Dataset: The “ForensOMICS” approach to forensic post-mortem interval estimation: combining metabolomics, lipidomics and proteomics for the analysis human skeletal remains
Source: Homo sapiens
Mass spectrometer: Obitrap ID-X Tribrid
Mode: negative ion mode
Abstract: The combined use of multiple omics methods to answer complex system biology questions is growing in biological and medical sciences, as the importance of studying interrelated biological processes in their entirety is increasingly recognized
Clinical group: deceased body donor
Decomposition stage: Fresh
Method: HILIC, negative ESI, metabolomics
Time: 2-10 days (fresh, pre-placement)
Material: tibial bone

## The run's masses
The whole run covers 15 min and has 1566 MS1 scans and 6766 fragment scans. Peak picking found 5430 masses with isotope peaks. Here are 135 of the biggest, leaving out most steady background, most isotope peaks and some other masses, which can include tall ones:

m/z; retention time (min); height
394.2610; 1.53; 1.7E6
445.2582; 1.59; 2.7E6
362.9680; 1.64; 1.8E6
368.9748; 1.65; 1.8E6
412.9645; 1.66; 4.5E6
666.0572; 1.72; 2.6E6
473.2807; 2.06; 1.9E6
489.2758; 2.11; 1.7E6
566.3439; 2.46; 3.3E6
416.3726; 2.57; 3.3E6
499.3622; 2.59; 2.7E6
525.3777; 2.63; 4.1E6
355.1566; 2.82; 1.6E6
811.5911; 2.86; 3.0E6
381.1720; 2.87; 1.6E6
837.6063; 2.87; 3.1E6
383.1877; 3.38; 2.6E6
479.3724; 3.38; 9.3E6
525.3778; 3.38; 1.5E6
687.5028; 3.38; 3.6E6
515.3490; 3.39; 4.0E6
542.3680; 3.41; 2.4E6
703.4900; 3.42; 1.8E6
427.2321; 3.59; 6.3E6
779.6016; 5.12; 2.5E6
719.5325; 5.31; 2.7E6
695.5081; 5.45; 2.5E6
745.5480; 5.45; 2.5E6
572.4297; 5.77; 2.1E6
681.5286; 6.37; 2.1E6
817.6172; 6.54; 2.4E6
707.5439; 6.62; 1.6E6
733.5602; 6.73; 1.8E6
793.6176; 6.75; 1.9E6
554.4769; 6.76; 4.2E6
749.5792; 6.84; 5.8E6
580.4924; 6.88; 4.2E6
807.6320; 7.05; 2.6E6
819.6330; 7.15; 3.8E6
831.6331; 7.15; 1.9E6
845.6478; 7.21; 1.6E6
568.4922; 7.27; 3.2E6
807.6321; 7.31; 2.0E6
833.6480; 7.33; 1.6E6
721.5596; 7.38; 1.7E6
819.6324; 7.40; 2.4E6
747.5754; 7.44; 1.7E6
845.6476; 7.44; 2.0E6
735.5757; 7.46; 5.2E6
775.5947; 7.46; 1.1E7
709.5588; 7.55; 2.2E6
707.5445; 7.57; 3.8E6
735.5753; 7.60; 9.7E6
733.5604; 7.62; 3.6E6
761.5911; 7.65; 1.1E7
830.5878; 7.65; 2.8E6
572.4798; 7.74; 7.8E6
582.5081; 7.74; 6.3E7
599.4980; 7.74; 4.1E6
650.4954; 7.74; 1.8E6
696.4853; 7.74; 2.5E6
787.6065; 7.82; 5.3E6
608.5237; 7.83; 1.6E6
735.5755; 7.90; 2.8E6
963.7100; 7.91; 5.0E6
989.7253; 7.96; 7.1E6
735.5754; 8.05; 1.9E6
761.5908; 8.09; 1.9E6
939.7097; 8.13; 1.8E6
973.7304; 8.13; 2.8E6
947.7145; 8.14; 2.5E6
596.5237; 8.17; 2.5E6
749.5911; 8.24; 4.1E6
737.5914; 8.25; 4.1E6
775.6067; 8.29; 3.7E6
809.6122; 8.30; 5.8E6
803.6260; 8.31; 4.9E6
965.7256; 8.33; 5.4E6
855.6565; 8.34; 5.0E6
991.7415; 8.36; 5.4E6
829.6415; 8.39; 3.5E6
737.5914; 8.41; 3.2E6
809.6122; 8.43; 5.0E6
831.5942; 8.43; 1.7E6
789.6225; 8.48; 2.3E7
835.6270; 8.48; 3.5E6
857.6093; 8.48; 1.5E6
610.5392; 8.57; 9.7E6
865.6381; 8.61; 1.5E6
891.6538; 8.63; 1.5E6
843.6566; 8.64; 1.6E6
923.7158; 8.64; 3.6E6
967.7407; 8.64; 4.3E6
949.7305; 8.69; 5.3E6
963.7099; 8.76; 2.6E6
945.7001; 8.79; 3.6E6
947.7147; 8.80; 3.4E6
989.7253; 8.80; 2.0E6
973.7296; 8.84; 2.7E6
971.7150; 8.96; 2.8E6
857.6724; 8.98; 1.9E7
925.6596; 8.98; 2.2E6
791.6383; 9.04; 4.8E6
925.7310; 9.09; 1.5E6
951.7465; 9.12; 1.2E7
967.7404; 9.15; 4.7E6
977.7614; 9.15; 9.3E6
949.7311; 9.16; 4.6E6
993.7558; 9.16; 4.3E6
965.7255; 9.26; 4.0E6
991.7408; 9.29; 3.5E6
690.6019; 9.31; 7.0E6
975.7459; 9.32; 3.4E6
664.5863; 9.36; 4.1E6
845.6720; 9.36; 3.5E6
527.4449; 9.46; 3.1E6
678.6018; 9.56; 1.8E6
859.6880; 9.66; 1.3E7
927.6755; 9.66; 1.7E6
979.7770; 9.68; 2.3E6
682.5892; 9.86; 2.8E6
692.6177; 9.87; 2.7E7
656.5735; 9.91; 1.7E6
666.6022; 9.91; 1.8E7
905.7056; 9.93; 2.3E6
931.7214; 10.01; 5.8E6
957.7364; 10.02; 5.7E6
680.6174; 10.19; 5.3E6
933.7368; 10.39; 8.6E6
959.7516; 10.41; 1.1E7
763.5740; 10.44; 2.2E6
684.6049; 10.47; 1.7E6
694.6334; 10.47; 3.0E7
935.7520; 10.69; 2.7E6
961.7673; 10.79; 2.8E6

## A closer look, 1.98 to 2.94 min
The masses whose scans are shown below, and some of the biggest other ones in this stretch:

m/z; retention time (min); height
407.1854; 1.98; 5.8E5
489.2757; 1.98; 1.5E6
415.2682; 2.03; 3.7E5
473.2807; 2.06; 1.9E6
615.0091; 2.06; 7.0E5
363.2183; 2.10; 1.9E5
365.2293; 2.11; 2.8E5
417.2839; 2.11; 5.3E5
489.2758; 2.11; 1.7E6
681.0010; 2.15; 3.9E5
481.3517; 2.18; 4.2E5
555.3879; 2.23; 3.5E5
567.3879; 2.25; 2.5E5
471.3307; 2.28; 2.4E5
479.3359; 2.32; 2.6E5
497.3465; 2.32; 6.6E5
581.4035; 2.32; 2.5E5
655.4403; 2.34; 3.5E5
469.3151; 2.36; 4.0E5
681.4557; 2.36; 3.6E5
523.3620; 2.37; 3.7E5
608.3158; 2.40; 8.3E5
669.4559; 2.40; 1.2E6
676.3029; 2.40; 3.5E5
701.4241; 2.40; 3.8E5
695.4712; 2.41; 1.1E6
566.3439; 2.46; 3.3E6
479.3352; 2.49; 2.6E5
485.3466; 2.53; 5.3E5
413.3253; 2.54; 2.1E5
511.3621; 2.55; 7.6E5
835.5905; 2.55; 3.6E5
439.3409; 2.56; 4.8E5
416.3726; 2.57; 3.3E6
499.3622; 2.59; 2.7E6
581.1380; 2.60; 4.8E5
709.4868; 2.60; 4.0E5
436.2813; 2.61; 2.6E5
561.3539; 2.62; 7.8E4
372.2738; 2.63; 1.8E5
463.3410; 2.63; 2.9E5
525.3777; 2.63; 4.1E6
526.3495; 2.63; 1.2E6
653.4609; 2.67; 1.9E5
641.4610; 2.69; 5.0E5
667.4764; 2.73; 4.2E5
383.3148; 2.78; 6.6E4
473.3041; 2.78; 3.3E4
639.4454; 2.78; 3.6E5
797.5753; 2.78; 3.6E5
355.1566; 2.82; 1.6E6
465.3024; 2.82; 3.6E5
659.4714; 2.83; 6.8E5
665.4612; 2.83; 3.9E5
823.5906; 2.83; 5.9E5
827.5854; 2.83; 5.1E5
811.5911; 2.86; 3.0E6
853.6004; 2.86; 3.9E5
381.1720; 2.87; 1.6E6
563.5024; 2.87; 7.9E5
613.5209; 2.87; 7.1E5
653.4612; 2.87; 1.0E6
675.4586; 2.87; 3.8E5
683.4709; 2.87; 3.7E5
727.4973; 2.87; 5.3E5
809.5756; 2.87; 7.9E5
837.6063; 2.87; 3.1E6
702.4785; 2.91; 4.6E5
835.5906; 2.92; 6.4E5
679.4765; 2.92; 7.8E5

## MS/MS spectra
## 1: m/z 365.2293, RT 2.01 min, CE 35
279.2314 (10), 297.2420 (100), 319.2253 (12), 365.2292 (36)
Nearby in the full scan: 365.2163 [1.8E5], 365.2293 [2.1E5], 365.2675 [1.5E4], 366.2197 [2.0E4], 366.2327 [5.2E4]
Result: Losses from the precursor: CH2O2 to 319.2253. Formula candidates: C21H33O5- 0.48. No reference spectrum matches.

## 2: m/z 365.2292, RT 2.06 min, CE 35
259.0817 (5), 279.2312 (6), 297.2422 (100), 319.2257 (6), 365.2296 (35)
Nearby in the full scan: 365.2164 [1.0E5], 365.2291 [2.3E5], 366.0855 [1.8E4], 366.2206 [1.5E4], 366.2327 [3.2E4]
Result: Formula candidates: C21H33O5- 0.53. If C21H33O5-: fragment formulas: 319.2257 C20H31O3-, 279.2312 C18H31O2-. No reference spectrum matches.

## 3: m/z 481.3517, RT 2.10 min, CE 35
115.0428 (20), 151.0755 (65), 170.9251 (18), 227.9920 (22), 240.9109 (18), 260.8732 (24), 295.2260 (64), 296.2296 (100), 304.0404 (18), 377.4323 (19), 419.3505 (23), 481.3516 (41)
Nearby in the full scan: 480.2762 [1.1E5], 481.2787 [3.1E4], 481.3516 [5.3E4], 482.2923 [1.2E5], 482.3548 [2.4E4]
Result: Composition C28H49O6-; not identified further. This scan alone may not settle the call. Some main peaks are unassigned, so the spectrum may be mixed. The spectrum may be mixed.

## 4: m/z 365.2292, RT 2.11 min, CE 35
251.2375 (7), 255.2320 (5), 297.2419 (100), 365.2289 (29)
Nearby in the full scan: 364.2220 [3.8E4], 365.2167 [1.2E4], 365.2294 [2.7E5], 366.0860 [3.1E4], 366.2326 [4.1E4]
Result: No formula scored well. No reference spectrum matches.

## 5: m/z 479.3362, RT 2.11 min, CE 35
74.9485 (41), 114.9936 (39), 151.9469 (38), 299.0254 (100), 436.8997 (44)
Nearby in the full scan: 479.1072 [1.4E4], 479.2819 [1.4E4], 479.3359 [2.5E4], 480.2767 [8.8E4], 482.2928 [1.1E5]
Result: Composition C28H47O6-; not identified further. This scan alone may not settle the call. Some main peaks are unassigned, so the spectrum may be mixed. The spectrum may be mixed.

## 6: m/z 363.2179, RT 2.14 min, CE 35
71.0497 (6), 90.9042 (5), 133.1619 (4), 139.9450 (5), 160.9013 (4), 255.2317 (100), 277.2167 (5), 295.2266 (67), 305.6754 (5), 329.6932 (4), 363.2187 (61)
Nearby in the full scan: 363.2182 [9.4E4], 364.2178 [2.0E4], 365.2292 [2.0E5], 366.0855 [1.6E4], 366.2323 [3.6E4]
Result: Best ion formula, uncertain: C18H35O5S-. This scan alone may not settle the call.
Structure candidates for C18H36O5S [M-H]-, most likely first: 22% 2-hexadecanoyloxyethanesulfonic acid, CCCCCCCCCCCCCCCC(=O)OCCS(=O)(=O)O | 4% 1-hydroxyethylsulfonyl hexadecanoate, CCCCCCCCCCCCCCCC(=O)OS(=O)(=O)C(C)O | 74% other
Fragment ions: 363.2187 C18H35O5S- precursor | 295.2266 C18H31O3- | 277.2167 C18H29O2- | 255.2317 C16H31O2- | 71.0497 C4H7O-

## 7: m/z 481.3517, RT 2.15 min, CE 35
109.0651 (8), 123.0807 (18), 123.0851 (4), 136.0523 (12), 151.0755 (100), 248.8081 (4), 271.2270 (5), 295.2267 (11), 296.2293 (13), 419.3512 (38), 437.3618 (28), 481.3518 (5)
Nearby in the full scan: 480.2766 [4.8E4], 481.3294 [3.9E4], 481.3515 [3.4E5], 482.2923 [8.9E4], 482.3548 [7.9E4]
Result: Ion C28H49O6-, likely [M-H]- of C28H50O6; structure open.
Fragment ions: 481.3518 C28H49O6- precursor | 437.3618 C27H49O4- | 419.3512 C27H47O3- | 295.2267 C18H31O3- | 271.2270 C16H31O3- | 151.0755 C9H11O2- | 123.0807 C8H11O- | 109.0651 C7H9O-

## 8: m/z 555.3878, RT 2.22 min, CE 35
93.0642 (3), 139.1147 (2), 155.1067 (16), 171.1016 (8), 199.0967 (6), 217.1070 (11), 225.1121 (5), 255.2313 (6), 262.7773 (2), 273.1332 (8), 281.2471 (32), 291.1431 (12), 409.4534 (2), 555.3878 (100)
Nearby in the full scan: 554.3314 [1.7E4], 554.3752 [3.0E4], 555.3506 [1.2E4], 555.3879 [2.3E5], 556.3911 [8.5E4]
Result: Composition C31H55O8-; not identified further.
Fragment ions: 555.3878 C31H55O8- precursor | 291.1431 C13H23O7- | 281.2471 C18H33O2- | 273.1332 C13H21O6- | 255.2313 C16H31O2- | 225.1121 C12H17O4- | 217.1070 C10H17O5- | 199.0967 C10H15O4- | 171.1016 C9H15O3- | 155.1067 C9H15O2-

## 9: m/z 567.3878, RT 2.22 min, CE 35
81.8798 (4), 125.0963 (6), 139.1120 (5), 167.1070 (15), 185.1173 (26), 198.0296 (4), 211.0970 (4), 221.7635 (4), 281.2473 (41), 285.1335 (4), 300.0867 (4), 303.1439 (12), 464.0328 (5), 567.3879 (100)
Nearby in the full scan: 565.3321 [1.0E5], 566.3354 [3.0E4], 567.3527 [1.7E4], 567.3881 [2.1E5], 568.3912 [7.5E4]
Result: Ion C32H55O8-, likely [M-H]- of C32H56O8; structure open.
Fragment ions: 567.3879 C32H55O8- precursor | 303.1439 C14H23O7- | 285.1335 C14H21O6- | 281.2473 C18H33O2- | 211.0970 C11H15O4- | 185.1173 C10H17O3- | 167.1070 C10H15O2- | 139.1120 C9H15O- | 125.0963 C8H13O-

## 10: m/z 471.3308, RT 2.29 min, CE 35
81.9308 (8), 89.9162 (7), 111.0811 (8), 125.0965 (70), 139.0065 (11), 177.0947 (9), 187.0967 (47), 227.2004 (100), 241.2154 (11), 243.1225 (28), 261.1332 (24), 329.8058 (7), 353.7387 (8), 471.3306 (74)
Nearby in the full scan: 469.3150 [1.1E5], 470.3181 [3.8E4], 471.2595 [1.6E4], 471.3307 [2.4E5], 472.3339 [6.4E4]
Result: Composition C26H47O7-; not identified further. Likely class: Glycerolipids.
Fragment ions: 471.3306 C26H47O7- precursor | 261.1332 C12H21O6- | 243.1225 C12H19O5- | 241.2154 C15H29O2- | 227.2004 C14H27O2- | 187.0967 C9H15O4- | 125.0965 C8H13O- | 111.0811 C7H11O-

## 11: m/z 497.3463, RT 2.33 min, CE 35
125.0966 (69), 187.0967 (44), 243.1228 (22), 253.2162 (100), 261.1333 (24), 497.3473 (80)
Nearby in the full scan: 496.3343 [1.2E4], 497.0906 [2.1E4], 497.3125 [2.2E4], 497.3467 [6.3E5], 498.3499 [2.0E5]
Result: Composition C28H49O7-; not identified further. Likely class: Glycerolipids.
Fragment ions: 497.3473 C28H49O7- precursor | 261.1333 C12H21O6- | 253.2162 C16H29O2- | 243.1228 C12H19O5- | 187.0967 C9H15O4- | 125.0966 C8H13O-

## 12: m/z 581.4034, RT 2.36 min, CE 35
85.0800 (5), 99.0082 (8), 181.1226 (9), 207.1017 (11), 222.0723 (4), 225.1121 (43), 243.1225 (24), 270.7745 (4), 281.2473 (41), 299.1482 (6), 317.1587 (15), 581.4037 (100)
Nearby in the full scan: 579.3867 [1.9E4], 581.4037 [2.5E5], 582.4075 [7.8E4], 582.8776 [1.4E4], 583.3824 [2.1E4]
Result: Ion C33H57O8-, likely [M-H]- of C33H58O8; structure open.
Fragment ions: 581.4037 C33H57O8- precursor | 317.1587 C15H25O7- | 299.1482 C15H23O6- | 281.2473 C18H33O2- | 243.1225 C12H19O5- | 225.1121 C12H17O4- | 207.1017 C12H15O3- | 181.1226 C11H17O2- | 99.0082 C4H3O3-

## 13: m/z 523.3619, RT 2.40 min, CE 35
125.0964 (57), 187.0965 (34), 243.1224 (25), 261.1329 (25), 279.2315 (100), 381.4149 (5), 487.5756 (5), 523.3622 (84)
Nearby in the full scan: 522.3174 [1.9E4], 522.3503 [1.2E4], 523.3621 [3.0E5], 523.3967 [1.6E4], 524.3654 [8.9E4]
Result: Composition C30H51O7-; not identified further. Likely class: Glycerolipids.
Fragment ions: 523.3622 C30H51O7- precursor | 279.2315 C18H31O2- | 261.1329 C12H21O6- | 243.1224 C12H19O5- | 187.0965 C9H15O4- | 125.0964 C8H13O-

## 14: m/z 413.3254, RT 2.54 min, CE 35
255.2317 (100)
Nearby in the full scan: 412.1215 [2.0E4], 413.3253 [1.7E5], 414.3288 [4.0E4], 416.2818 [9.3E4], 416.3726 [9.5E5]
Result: Composition C24H45O5-; not identified further.
Fragment ions: 255.2317 C16H31O2-

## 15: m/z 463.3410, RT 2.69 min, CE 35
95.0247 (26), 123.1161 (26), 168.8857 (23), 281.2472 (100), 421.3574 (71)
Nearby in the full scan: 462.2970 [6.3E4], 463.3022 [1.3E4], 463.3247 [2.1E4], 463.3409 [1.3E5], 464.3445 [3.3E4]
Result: Composition C28H47O5-; not identified further. Likely class: Prenol lipids. This scan alone may not settle the call.
Fragment ions: 281.2472 C18H33O2- | 123.1161 C9H15-

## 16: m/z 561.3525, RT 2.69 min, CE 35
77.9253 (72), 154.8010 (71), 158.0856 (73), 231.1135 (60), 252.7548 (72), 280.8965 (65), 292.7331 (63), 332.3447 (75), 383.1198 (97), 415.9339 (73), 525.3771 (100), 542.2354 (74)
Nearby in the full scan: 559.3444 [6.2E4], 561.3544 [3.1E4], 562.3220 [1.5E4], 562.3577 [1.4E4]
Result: Best ion formula, uncertain: C30H54ClO7-. This ion alone may not settle the call. Some main peaks are unassigned, so the spectrum may be mixed.

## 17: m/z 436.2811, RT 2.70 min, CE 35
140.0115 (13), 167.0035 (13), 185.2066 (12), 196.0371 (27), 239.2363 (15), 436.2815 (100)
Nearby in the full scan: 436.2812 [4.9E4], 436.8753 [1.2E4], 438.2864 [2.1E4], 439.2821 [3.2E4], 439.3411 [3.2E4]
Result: Best ion formula, uncertain: C21H43NO6P-. This scan alone may not settle the call.
Fragment ions: 436.2815 C21H43NO6P- precursor | 239.2363 C16H31O- | 196.0371 C5H11NO5P- | 140.0115 C2H7NO4P-

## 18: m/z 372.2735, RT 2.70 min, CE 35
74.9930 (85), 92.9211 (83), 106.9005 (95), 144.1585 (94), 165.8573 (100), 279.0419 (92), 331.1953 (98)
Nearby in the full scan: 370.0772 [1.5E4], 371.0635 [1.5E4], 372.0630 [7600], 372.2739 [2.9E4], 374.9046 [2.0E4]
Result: Best ion formula, uncertain: C20H38NO5-. This scan alone may not settle the call. Some main peaks are unassigned, so the spectrum may be mixed.

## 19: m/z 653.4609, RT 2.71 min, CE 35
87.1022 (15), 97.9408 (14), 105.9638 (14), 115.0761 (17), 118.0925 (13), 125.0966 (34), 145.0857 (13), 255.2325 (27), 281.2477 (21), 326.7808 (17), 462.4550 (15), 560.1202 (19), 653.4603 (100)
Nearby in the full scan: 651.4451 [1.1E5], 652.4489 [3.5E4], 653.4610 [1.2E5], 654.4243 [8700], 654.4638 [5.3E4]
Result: Best ion formula, uncertain: C37H65O9-.
Fragment ions: 653.4603 C37H65O9- precursor | 281.2477 C18H33O2- | 255.2325 C16H31O2- | 145.0857 C7H13O3- | 125.0966 C8H13O- | 115.0761 C6H11O2-

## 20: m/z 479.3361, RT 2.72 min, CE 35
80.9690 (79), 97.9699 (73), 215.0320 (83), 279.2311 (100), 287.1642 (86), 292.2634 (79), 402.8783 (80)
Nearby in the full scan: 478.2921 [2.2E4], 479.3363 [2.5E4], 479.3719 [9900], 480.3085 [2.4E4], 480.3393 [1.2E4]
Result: Best ion formula, uncertain: C28H47O6-. This scan alone may not settle the call. Some main peaks are unassigned, so the spectrum may be mixed.

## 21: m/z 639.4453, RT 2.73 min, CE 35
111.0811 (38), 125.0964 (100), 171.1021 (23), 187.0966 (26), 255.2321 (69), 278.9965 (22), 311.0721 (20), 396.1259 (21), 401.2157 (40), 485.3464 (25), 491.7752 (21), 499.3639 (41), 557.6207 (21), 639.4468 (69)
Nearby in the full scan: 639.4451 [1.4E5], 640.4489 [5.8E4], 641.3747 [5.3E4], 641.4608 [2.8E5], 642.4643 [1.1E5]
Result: Best ion formula, uncertain: C36H63O9-.
Fragment ions: 639.4468 C36H63O9- precursor | 499.3639 C28H51O7- | 485.3464 C27H49O7- | 401.2157 C20H33O8- | 255.2321 C16H31O2- | 187.0966 C9H15O4- | 171.1021 C9H15O3- | 125.0964 C8H13O- | 111.0811 C7H11O-

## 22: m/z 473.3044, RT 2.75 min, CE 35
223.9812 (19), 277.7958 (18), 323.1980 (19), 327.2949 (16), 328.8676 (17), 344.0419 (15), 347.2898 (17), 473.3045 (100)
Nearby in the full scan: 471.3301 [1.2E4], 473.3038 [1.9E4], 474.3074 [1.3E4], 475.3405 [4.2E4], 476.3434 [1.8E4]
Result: Composition C32H41O3-; not identified further. This scan alone may not settle the call.

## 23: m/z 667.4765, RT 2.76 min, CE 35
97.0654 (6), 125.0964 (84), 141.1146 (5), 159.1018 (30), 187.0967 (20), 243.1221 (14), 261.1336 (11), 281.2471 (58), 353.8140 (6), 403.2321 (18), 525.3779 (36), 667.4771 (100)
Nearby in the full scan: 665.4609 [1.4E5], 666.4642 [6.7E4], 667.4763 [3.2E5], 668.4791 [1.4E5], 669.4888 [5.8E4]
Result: Best ion formula, uncertain: C38H67O9-.
Fragment ions: 667.4771 C38H67O9- precursor | 525.3779 C30H53O7- | 403.2321 C20H35O8- | 281.2471 C18H33O2- | 261.1336 C12H21O6- | 243.1221 C12H19O5- | 187.0967 C9H15O4- | 159.1018 C8H15O3- | 125.0964 C8H13O- | 97.0654 C6H9O-

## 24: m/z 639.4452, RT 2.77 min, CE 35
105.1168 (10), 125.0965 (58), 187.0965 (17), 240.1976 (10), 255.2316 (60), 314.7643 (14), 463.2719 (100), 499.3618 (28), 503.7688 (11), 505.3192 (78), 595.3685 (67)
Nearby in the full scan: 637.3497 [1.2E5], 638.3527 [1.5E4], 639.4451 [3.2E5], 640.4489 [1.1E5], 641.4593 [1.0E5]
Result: Composition C36H63O9-; not identified further. This scan alone may not settle the call. Some main peaks are unassigned, so the spectrum may be mixed.

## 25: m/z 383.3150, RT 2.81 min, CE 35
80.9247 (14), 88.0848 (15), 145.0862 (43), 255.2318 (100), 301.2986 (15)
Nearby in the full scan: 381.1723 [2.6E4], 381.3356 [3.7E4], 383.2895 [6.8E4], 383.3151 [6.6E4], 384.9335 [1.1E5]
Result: Ion C23H43O4-, likely [M-H]- of C23H44O4; structure open. The spectrum may be mixed.
Fragment ions: 255.2318 C16H31O2- | 145.0862 C7H13O3-

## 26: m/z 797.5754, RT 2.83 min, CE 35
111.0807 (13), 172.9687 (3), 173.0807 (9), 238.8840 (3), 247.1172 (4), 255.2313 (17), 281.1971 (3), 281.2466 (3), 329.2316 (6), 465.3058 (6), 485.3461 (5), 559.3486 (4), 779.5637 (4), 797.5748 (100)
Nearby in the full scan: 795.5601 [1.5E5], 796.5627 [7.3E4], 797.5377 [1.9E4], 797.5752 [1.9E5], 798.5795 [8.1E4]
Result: Best ion formula, uncertain: C45H81O11-.
Fragment ions: 797.5748 C45H81O11- precursor | 779.5637 C45H79O10- | 559.3486 C29H51O10- | 485.3461 C27H49O7- | 465.3058 C23H45O9- | 329.2316 C18H33O5- | 281.2466 C18H33O2- | 281.1971 C13H29O6- | 255.2313 C16H31O2- | 247.1172 C11H19O6- | 173.0807 C8H13O4- | 111.0807 C7H11O-

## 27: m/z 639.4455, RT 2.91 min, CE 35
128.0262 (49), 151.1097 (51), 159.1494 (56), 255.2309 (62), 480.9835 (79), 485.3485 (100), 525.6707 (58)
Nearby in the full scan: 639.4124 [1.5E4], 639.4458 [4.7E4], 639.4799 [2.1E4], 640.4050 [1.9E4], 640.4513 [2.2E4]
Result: Composition C36H63O9-; not identified further. This scan alone may not settle the call. Some main peaks are unassigned, so the spectrum may be mixed.

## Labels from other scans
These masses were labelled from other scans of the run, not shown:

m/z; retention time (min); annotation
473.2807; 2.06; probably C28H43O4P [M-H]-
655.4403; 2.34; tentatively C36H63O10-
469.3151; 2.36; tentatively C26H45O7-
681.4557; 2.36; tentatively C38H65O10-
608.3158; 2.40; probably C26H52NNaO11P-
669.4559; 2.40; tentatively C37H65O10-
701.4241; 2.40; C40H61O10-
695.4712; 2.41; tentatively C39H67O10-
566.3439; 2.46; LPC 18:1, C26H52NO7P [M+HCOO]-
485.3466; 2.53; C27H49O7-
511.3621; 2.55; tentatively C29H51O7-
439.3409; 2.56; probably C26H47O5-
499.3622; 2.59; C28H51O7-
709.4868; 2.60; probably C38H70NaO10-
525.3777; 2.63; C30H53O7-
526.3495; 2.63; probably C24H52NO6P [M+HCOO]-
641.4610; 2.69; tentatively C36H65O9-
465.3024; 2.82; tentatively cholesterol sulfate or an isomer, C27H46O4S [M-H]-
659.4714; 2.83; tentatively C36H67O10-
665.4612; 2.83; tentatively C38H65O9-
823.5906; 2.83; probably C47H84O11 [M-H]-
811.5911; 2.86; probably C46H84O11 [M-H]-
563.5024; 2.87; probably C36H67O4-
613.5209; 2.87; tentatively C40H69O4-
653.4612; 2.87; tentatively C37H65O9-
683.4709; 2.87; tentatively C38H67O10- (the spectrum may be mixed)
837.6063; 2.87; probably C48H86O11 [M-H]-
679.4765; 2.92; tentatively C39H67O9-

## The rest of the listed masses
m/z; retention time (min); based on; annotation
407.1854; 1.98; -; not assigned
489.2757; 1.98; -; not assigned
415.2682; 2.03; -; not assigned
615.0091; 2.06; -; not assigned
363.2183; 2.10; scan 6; tentatively C18H35O5S-
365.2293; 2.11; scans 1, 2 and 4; not assigned
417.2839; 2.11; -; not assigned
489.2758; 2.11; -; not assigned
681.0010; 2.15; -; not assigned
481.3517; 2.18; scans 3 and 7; probably C28H50O6 [M-H]-
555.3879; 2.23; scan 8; C31H55O8-
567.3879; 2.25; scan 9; probably C32H56O8 [M-H]-
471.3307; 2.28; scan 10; C26H47O7-
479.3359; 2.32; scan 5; probably C28H47O6- (the spectrum may be mixed)
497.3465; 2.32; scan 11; C28H49O7-
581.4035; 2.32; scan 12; probably C33H58O8 [M-H]-
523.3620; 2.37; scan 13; C30H51O7-
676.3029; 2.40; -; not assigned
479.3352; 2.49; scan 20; tentatively C28H47O6- (the spectrum may be mixed)
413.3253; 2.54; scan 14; C24H45O5-
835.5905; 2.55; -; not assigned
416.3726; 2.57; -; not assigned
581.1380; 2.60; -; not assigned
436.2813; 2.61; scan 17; tentatively C21H43NO6P-
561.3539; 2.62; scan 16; tentatively C30H54ClO7- (the spectrum may be mixed)
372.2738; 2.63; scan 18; tentatively C20H38NO5- (the spectrum may be mixed)
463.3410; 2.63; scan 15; probably C28H47O5-
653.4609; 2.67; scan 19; tentatively C37H65O9-
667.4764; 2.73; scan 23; tentatively C38H67O9-
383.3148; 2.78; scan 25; probably C23H44O4 [M-H]- (the spectrum may be mixed)
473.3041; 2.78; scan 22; probably C32H41O3-
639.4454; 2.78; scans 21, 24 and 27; tentatively C36H63O9-
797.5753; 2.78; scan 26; tentatively C45H81O11-
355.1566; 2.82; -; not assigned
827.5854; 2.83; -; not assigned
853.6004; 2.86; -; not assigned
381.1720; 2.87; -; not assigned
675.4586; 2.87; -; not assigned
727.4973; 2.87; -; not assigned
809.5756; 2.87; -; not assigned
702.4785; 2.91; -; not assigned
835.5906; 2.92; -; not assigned